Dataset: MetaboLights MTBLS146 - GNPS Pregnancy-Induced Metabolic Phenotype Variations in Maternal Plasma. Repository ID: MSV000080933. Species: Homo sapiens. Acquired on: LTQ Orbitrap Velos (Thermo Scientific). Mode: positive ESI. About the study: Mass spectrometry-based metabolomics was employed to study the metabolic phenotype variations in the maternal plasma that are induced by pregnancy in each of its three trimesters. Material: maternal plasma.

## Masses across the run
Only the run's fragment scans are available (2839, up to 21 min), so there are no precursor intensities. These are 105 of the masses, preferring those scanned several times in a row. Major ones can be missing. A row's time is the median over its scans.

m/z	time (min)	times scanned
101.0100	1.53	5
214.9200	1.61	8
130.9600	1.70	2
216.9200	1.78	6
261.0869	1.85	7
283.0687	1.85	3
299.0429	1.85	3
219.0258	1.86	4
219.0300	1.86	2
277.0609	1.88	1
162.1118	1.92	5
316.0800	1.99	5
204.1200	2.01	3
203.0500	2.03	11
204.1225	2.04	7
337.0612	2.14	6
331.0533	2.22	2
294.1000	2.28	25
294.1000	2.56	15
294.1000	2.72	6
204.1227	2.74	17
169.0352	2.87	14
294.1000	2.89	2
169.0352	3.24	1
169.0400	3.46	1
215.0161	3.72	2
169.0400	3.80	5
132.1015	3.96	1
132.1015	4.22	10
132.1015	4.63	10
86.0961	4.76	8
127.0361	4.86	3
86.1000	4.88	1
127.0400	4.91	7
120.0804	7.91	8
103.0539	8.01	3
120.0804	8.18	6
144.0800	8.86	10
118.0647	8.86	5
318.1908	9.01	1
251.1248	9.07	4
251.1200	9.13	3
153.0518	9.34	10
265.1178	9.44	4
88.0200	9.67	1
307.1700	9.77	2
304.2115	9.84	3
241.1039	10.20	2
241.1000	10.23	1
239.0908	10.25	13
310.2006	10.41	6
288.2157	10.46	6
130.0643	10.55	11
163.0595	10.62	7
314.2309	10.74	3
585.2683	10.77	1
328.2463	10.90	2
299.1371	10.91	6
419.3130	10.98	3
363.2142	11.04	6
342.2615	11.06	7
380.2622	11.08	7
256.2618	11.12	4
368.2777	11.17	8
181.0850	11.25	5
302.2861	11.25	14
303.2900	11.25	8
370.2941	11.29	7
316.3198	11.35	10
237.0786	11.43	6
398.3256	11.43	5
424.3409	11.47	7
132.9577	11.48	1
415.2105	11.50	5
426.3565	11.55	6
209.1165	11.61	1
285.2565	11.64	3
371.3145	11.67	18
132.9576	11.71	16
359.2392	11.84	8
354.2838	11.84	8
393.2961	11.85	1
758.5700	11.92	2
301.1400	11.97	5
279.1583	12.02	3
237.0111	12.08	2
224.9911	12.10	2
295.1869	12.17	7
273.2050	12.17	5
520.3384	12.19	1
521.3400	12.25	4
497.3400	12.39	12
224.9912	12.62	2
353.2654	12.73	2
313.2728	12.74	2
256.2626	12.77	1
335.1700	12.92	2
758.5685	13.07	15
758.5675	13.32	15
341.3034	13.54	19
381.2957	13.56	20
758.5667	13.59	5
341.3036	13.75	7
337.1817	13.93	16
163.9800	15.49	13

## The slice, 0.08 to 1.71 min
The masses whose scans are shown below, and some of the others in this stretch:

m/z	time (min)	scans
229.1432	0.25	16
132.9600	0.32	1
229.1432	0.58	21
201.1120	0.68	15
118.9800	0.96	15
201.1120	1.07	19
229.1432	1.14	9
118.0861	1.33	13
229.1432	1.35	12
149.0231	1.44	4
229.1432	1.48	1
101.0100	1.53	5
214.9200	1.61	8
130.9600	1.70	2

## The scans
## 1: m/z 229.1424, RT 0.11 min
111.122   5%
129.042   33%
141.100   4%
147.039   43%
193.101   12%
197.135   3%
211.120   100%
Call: Ion formula probably C12H21O4+. A better scan would help confirm this. Much of the strong signal is not assigned to this ion.

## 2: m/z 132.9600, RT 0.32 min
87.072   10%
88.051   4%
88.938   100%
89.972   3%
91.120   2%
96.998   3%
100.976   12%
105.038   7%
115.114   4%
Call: Likely inorganic or metal-containing ion. A better scan would help confirm this. (p = 0.78)

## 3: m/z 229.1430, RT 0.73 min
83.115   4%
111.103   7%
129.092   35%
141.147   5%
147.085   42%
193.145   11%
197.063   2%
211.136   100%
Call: Ion formula probably C12H21O4+.

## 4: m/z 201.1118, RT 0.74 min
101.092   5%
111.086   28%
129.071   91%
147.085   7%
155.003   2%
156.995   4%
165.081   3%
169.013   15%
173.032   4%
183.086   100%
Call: Ion formula probably C10H17O4+. A better scan would help confirm this. Much of the strong signal is not assigned to this ion.

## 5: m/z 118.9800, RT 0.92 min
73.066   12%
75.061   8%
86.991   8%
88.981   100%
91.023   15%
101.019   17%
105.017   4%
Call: Likely inorganic or metal-containing ion. A better scan would help confirm this. (p = 0.78)

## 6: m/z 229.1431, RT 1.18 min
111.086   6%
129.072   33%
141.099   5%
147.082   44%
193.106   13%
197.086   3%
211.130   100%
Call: Likely formula C12H20O4 ([M+H]+, ion C12H21O4+).

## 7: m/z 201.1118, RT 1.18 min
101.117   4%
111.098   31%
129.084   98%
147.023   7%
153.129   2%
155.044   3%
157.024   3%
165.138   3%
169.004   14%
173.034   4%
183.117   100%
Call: Ion formula probably C10H17O4+. A better scan would help confirm this. Much of the strong signal is not assigned to this ion.

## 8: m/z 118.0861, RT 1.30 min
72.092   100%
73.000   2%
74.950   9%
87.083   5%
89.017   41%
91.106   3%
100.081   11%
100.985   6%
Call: Ion formula probably C5H12NO2+. A better scan would help confirm this.

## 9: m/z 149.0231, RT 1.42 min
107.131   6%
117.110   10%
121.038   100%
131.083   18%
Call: Ion formula probably C8H5O3+. A better scan would help confirm this. Much of the strong signal is not assigned to this ion.

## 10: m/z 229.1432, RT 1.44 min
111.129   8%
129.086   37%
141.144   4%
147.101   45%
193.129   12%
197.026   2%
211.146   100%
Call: Ion formula probably C12H21O4+. A better scan would help confirm this. Much of the strong signal is not assigned to this ion.

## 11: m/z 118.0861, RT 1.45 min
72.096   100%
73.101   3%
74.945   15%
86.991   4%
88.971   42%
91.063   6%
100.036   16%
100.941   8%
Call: Ion formula probably C5H12NO2+. A better scan would help confirm this. Much of the strong signal is not assigned to this ion.

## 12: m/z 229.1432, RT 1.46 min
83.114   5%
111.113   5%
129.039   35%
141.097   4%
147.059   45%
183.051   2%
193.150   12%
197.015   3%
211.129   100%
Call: Ion formula probably C12H21O4+. A better scan would help confirm this.

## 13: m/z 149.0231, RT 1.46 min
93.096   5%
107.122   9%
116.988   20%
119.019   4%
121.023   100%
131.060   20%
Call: Ion formula probably C8H5O3+. A better scan would help confirm this. Much of the strong signal is not assigned to this ion.

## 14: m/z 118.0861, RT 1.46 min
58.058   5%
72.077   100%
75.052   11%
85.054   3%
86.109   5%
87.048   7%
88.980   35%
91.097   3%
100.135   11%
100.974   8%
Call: Ion formula probably C5H12NO2+.

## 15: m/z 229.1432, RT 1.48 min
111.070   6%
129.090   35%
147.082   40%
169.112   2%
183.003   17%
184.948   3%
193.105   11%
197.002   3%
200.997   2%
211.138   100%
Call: Likely formula C12H20O4 ([M+H]+, ion C12H21O4+). Much of the strong signal is not assigned to this ion.

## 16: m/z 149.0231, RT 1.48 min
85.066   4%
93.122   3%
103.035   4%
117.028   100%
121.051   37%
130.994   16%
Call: Ion formula probably C8H5O3+. A better scan would help confirm this. Much of the strong signal is not assigned to this ion.

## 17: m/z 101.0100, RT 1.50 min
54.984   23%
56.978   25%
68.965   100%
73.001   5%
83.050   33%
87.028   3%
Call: Likely inorganic or metal-containing ion. (p = 0.80)

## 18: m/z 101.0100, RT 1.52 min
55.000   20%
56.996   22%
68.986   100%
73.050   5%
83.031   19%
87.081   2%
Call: Likely inorganic or metal-containing ion. A better scan would help confirm this. (p = 0.73)

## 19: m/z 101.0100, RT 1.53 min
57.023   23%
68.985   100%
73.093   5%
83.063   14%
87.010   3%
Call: Likely inorganic or metal-containing ion. A better scan would help confirm this. (p = 0.78)

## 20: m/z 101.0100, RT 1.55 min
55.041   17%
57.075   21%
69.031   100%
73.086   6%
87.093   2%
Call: Likely inorganic or metal-containing ion. A better scan would help confirm this. (p = 0.78)

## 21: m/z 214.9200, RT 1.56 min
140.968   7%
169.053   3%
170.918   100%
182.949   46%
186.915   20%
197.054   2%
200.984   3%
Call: Likely inorganic or metal-containing ion. A better scan would help confirm this. (p = 0.78)

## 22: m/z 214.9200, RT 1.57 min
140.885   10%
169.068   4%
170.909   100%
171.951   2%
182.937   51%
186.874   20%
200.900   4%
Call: Likely inorganic or metal-containing ion. A better scan would help confirm this. (p = 0.78)

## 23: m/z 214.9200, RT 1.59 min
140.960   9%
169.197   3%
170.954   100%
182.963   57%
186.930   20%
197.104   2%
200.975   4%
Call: Likely inorganic or metal-containing ion. A better scan would help confirm this. (p = 0.78)

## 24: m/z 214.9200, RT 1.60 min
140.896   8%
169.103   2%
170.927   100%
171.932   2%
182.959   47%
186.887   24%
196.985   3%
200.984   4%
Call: Likely inorganic or metal-containing ion. A better scan would help confirm this. (p = 0.78)

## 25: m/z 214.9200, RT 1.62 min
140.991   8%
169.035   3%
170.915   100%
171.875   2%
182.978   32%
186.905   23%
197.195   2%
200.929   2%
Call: Likely inorganic or metal-containing ion. A better scan would help confirm this. (p = 0.78)

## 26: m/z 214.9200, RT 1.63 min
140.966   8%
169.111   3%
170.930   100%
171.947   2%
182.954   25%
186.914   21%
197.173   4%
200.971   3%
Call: Likely inorganic or metal-containing ion. (p = 0.80)

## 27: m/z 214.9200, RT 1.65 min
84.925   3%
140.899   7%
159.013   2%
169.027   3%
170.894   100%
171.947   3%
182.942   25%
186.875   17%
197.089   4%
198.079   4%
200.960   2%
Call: Likely inorganic or metal-containing ion. (p = 0.80)

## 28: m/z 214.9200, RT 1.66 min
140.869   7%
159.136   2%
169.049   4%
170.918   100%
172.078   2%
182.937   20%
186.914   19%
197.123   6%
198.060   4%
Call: Likely inorganic or metal-containing ion. A better scan would help confirm this. (p = 0.78)

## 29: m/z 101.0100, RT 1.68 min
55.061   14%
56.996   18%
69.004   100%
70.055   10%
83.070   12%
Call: Likely inorganic or metal-containing ion. A better scan would help confirm this. (p = 0.78)

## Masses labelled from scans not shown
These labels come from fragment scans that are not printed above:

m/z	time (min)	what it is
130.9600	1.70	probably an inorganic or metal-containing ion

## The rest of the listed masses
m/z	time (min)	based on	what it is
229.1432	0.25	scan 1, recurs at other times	tentatively C12H21O4+ (the spectrum may be mixed) (perhaps background, or a peak's tail)
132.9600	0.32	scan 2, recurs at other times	probably an inorganic or metal-containing ion (perhaps background, or a peak's tail)
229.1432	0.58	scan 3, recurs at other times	tentatively C12H21O4+ (perhaps background, or a peak's tail)
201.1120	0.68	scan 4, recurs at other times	tentatively C10H17O4+ (the spectrum may be mixed) (perhaps background, or a peak's tail)
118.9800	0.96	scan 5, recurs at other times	probably an inorganic or metal-containing ion (perhaps background, or a peak's tail)
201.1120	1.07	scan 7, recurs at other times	tentatively C10H17O4+ (the spectrum may be mixed) (perhaps background, or a peak's tail)
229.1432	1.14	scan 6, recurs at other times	probably C12H20O4 [M+H]+ (perhaps background, or a peak's tail)
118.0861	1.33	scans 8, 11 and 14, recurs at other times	tentatively C5H12NO2+ (perhaps background, or a peak's tail)
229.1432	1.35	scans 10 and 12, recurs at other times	tentatively C12H21O4+ (the spectrum may be mixed) (perhaps background, or a peak's tail)
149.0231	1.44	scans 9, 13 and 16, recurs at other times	tentatively C8H5O3+ (the spectrum may be mixed) (perhaps background, or a peak's tail)
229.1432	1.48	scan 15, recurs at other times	probably C12H20O4 [M+H]+ (the spectrum may be mixed) (perhaps background, or a peak's tail)
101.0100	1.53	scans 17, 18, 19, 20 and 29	probably an inorganic or metal-containing ion
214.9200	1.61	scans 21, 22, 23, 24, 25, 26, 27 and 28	probably an inorganic or metal-containing ion